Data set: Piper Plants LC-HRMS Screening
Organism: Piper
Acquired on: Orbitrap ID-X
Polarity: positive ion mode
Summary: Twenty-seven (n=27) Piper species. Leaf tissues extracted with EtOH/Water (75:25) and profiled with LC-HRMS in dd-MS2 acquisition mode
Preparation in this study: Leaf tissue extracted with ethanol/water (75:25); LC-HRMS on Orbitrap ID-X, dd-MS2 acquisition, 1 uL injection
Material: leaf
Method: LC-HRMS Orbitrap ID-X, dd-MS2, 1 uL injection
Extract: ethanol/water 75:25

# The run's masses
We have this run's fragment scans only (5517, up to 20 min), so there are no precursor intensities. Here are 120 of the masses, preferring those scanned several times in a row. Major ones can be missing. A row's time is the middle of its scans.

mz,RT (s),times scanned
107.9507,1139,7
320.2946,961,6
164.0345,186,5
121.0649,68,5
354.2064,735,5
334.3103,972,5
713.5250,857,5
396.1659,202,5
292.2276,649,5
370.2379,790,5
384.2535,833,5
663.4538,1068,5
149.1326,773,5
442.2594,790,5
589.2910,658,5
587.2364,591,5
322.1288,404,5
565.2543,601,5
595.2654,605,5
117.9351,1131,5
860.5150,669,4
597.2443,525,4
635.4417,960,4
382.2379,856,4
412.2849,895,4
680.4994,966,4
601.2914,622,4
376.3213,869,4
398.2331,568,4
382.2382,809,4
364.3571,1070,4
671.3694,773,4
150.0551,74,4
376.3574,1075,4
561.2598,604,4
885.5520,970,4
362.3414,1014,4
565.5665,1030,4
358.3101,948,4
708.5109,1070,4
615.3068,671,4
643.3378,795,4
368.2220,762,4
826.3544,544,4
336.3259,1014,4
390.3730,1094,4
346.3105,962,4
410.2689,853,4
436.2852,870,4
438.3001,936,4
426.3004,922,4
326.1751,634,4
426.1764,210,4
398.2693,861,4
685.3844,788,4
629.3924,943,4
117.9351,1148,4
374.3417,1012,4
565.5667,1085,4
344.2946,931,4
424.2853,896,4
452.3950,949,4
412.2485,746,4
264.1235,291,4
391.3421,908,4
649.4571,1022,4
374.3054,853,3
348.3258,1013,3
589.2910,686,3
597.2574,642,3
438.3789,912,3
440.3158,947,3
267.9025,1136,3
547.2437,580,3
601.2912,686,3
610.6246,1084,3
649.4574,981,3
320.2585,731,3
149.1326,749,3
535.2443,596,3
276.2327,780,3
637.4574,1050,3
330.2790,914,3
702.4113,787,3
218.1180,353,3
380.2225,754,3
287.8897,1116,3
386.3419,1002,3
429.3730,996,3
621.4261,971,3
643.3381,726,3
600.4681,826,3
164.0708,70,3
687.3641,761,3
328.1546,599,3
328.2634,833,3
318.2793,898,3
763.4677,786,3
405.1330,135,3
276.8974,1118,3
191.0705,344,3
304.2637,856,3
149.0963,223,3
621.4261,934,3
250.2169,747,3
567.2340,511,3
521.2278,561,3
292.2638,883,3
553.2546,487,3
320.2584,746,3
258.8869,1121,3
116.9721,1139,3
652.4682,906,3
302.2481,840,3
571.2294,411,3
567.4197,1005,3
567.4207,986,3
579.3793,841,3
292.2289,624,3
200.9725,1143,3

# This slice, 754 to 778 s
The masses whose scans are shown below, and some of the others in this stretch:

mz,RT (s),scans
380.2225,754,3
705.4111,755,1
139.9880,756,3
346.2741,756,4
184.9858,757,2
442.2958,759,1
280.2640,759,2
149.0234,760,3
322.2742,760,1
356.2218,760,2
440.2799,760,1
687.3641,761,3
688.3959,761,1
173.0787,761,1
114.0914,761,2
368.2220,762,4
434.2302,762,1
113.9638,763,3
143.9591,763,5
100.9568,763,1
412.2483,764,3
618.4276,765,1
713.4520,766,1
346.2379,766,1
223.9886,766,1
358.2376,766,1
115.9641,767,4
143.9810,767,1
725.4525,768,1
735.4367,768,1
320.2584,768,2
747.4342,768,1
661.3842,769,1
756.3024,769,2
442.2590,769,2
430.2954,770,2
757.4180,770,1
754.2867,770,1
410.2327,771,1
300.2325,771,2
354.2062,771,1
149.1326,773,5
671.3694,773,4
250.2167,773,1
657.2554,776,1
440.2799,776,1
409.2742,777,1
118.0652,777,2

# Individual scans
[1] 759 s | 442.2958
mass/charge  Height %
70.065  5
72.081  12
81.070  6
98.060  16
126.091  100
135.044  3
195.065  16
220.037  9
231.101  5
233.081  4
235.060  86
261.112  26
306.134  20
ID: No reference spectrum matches. No confident formula. Low-mass fragments fit 126.091 C7H12NO+, 98.060 C5H8NO+, 81.070 C6H9+, 72.081 C4H10N+.

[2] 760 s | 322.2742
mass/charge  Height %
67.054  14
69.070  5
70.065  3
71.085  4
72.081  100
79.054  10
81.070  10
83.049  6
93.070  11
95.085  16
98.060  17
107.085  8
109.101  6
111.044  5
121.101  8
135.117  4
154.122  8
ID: Ion C20H36NO2+, likely [M+H]+ of C20H35NO2; structure open. (p = 0.85).
Peak assignments: 154.122: C9H16NO+; 121.101: C9H13+; 111.044: C6H7O2+; 109.101: C8H13+; 107.085: C8H11+; 98.060: C5H8NO+; 95.085: C7H11+; 93.070: C7H9+; 83.049: C5H7O+; 81.070: C6H9+; 79.054: C6H7+; 72.081: C4H10N+; 71.085: C5H11+; 69.070: C5H9+; 67.054: C5H7+

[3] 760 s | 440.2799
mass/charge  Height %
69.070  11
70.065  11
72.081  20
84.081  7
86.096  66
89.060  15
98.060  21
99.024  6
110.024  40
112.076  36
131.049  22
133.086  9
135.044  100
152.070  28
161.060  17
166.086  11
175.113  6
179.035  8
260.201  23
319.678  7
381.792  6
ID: Tentative composition C27H38NO4+. (p = 0.68).
Peak assignments: 260.201: C17H26NO+; 179.035: C9H7O4+; 175.113: C12H15O+; 166.086: C9H12NO2+; 161.060: C10H9O2+; 152.070: C8H10NO2+; 135.044: C8H7O2+; 131.049: C9H7O+; 112.076: C6H10NO+; 110.024: C5H4NO2+; 98.060: C5H8NO+; 86.096: C5H12N+; 84.081: C5H10N+; 72.081: C4H10N+; 70.065: C4H8N+; 69.070: C5H9+

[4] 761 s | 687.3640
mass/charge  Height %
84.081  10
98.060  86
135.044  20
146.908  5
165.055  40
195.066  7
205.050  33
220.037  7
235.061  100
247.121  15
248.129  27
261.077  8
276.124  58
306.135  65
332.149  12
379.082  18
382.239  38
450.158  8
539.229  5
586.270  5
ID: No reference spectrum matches. No confident formula. Low-mass fragments fit 98.060 C5H8NO+, 84.081 C5H10N+.

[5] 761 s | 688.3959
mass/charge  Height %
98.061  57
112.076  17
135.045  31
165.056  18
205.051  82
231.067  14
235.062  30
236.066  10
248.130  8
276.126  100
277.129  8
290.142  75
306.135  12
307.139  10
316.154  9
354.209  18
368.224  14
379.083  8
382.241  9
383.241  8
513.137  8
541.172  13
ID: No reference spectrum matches. No confident formula. Low-mass fragments fit 112.076 C6H10NO+, 98.061 C5H8NO+.

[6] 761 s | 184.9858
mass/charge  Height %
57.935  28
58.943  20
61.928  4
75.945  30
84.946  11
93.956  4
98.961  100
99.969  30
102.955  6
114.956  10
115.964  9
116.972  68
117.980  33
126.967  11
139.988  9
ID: Likely inorganic or metal-containing ion. (p = 0.80)

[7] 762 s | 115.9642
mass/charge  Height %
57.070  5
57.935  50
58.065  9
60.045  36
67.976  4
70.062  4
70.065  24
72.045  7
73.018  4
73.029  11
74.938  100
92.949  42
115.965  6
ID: Probably not a sample metabolite as such: nickel adduct ion, NiC2H4NO+. (p = 0.86)

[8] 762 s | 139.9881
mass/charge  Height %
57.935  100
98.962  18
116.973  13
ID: Likely inorganic or metal-containing ion. (p = 0.80)

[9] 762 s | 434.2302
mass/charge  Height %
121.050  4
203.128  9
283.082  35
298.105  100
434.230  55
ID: Ion C25H33NNaO4+, likely [M+Na]+ of C25H33NO4; structure open. (p = 0.78).
Peak assignments: 434.230: precursor; 298.105: C15H17NNaO4+; 283.082: C14H14NNaO4+•; 203.128: C10H19O4+; 121.050: C4H9O4+

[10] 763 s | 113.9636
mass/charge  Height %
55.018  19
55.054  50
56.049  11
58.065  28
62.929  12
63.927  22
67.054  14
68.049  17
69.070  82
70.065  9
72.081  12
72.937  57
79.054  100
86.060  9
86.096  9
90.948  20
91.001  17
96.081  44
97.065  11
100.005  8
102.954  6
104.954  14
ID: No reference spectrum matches. No confident formula.

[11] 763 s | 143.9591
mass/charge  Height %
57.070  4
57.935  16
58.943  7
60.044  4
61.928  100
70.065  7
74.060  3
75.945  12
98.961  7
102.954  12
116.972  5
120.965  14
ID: Likely inorganic or metal-containing ion. (p = 0.80)

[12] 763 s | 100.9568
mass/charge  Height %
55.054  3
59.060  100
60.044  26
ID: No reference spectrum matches. No confident formula.

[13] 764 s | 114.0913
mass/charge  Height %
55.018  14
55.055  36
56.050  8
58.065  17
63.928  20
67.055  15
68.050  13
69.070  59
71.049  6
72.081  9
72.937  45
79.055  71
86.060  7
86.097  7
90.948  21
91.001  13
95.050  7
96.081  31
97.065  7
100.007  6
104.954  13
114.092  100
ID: Ion C6H12NO+, likely [M+H]+ of C6H11NO; structure open. (p = 0.79).
Chance of each structure: Caprolactam, OC1=NCCCCC1 as [M+H]+, p=12%; Aminocaproic acid, NCCCCCC(=O)O as [M+H-H2O]+, p=4%; Leucine, CC(C)CC(N)C(=O)O as [M+H-H2O]+, p=4%; 3-iminohexan-2-one, CCCC(=N)C(C)=O as [M+H]+, p=3%; something else, p=77%
Peak assignments: 114.092: precursor; 97.065: C6H9O+ loss of NH3; 96.081: C6H10N+ loss of H2O; 86.097: C5H12N+ loss of CO; 86.060: C4H8NO+ loss of C2H4; 79.055: C6H7+ loss of H2O + NH3; 72.081: C4H10N+ loss of C2H2O; 71.049: C4H7O+ loss of C2H5N; 69.070: C5H9+ loss of CH3NO; 68.050: C4H6N+ loss of C2H6O; 67.055: C5H7+ loss of CH5NO; 58.065: C3H8N+ loss of C3H4O; 56.050: C3H6N+ loss of C3H6O; 55.055: C4H7+ loss of C2H5NO; 55.018: C3H3O+ loss of C3H9N

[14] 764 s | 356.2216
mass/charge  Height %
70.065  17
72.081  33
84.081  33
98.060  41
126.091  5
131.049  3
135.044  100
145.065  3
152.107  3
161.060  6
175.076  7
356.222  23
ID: Ion formula C22H30NO3+; adduct and structure open. (p = 1.00).
Peak assignments: 356.222: precursor; 175.076: C11H11O2+; 161.060: C10H9O2+; 135.044: C8H7O2+; 126.091: C7H12NO+; 98.060: C5H8NO+; 84.081: C5H10N+; 72.081: C4H10N+; 70.065: C4H8N+

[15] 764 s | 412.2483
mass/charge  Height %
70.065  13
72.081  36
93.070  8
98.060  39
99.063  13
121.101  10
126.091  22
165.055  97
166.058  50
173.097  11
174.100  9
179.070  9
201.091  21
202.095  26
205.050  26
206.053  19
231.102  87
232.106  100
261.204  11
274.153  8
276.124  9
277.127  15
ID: Comes out with scan 9, and together they fit one molecule, C25H33NO4, as [M+Na]+ there and [M+H]+ here. So this ion is probably C25H34NO4+.
Peak assignments: 276.124: C15H18NO4+; 231.102: C14H15O3+; 205.050: C11H9O4+; 201.091: C13H13O2+; 179.070: C10H11O3+; 173.097: C12H13O+; 165.055: C9H9O3+; 126.091: C7H12NO+; 121.101: C9H13+; 98.060: C5H8NO+; 93.070: C7H9+; 72.081: C4H10N+; 70.065: C4H8N+

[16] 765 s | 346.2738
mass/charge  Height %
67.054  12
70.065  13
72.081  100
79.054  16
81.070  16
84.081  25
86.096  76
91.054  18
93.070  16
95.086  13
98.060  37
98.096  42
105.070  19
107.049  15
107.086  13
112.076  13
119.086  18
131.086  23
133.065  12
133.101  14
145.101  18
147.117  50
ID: Ion C22H36NO2+, likely [M+H]+ of C22H35NO2; structure open. (p = 0.72).
Peak assignments: 147.117: C11H15+; 145.101: C11H13+; 133.101: C10H13+; 133.065: C9H9O+; 131.086: C10H11+; 119.086: C9H11+; 112.076: C6H10NO+; 107.086: C8H11+; 107.049: C7H7O+; 105.070: C8H9+; 98.096: C6H12N+; 98.060: C5H8NO+; 95.086: C7H11+; 93.070: C7H9+; 91.054: C7H7+; 86.096: C5H12N+; 84.081: C5H10N+; 81.070: C6H9+; 79.054: C6H7+; 72.081: C4H10N+; 70.065: C4H8N+; 67.054: C5H7+

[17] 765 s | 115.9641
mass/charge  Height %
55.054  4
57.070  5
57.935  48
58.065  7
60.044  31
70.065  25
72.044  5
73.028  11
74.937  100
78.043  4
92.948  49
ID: Probably not a sample metabolite as such: nickel adduct ion, NiC2H4NO+. (p = 0.86)

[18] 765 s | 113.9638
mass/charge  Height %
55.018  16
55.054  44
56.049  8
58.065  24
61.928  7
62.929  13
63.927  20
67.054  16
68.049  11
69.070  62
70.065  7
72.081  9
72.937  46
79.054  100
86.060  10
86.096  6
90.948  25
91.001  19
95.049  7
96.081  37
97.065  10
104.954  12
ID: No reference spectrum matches. No confident formula.

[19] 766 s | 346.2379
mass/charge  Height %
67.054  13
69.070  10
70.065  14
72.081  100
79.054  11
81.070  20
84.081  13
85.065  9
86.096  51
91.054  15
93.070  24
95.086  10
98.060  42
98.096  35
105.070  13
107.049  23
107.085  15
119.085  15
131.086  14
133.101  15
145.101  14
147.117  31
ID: Ion formula C21H32NO3+; adduct and structure open. (p = 0.98).
Peak assignments: 147.117: C11H15+; 145.101: C11H13+; 133.101: C10H13+; 131.086: C10H11+; 119.085: C9H11+; 107.085: C8H11+; 107.049: C7H7O+; 105.070: C8H9+; 98.096: C6H12N+; 98.060: C5H8NO+; 95.086: C7H11+; 93.070: C7H9+; 91.054: C7H7+; 86.096: C5H12N+; 85.065: C5H9O+; 84.081: C5H10N+; 81.070: C6H9+; 79.054: C6H7+; 72.081: C4H10N+; 70.065: C4H8N+; 69.070: C5H9+; 67.054: C5H7+

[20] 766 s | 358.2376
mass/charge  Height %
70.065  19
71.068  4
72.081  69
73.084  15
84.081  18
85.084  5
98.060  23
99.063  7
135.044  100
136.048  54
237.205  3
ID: Ion C22H32NO3+, likely [M+H]+ of C22H31NO3; structure open. (p = 0.95).
Chance of each structure for C22H31NO3 [M+H]+: O=C(CCCCCCCCC=Cc1ccc2c(c1)OCO2)N1CCCC1 (in silico), p=21%; something else, p=79%
Peak assignments: 135.044: C8H7O2+; 98.060: C5H8NO+; 84.081: C5H10N+; 72.081: C4H10N+; 70.065: C4H8N+

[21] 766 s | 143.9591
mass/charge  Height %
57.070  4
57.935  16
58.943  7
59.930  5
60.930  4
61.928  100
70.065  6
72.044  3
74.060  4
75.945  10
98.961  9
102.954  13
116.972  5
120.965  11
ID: Likely inorganic or metal-containing ion. (p = 0.80)

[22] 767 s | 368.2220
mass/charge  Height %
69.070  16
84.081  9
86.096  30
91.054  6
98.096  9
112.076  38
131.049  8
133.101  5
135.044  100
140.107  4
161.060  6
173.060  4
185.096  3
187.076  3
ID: Ion formula C23H30NO3+; adduct and structure open. (p = 0.99). Class: Benzodioxoles.
Peak assignments: 161.060: C10H9O2+; 135.044: C8H7O2+; 133.101: C10H13+; 131.049: C9H7O+; 112.076: C6H10NO+; 98.096: C6H12N+; 91.054: C7H7+; 86.096: C5H12N+; 84.081: C5H10N+; 69.070: C5H9+

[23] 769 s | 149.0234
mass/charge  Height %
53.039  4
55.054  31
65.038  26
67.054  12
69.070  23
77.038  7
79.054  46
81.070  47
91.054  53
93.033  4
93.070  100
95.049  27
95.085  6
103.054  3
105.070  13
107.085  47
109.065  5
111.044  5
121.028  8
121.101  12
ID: Tentative composition C8H5O3+. Much of the strong signal is not assigned to this ion.

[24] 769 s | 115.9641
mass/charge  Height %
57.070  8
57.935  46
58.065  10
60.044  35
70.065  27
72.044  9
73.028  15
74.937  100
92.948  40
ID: Probably not a sample metabolite as such: nickel adduct ion, NiC2H4NO+. (p = 0.86)

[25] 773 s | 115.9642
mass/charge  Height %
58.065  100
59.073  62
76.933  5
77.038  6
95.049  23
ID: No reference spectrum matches. No confident formula.

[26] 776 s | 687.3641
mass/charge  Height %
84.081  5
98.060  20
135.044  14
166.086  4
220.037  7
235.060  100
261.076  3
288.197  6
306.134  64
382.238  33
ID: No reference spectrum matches. Tentative formulas, best first: C40H51N2O8+ 0.14. Low-mass fragments fit 98.060 C5H8NO+, 84.081 C5H10N+.

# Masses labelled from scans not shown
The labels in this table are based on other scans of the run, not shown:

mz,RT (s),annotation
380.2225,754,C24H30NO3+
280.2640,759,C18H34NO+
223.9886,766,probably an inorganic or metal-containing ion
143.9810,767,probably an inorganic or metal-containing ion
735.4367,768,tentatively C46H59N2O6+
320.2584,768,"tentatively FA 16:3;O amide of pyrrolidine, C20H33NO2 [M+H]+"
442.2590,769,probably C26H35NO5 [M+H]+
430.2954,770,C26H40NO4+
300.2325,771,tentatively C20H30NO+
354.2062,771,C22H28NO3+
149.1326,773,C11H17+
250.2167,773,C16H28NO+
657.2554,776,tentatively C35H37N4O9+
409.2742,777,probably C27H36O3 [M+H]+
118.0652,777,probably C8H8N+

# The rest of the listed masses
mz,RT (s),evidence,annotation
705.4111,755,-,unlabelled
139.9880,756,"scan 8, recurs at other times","probably an inorganic or metal-containing ion (perhaps background, or a peak's tail)"
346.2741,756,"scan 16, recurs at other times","probably C22H35NO2 [M+H]+ (perhaps background, or a peak's tail)"
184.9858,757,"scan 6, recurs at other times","probably an inorganic or metal-containing ion (perhaps background, or a peak's tail)"
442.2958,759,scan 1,unlabelled
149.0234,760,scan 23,tentatively C8H5O3+ (the spectrum may be mixed)
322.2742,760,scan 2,probably C20H35NO2 [M+H]+
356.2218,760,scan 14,C22H30NO3+
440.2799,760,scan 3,tentatively C27H38NO4+
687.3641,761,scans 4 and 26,unlabelled
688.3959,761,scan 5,unlabelled
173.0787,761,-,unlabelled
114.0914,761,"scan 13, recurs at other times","probably C6H11NO [M+H]+ (perhaps background, or a peak's tail)"
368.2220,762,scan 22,C23H30NO3+
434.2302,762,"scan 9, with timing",probably [M+Na]+ of the molecule that gives 412.2483 (C25H33NO4)
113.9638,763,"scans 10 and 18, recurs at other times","unlabelled (perhaps background, or a peak's tail)"
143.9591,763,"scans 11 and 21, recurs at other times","probably an inorganic or metal-containing ion (perhaps background, or a peak's tail)"
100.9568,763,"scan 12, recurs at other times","unlabelled (perhaps background, or a peak's tail)"
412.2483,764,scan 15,probably C25H33NO4 [M+H]+
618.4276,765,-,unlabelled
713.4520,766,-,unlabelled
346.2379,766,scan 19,C21H32NO3+
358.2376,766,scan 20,probably C22H31NO3 [M+H]+
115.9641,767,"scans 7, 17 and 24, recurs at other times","probably a nickel adduct ion (perhaps background, or a peak's tail)"
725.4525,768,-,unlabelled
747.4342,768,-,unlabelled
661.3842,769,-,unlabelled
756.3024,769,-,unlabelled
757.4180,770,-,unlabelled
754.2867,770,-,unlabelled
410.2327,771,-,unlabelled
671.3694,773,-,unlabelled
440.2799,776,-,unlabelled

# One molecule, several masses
- At 764 s, 2 masses probably come from one molecule, C25H33NO4: 412.2483 [M+H]+ and 434.2302 [M+Na]+.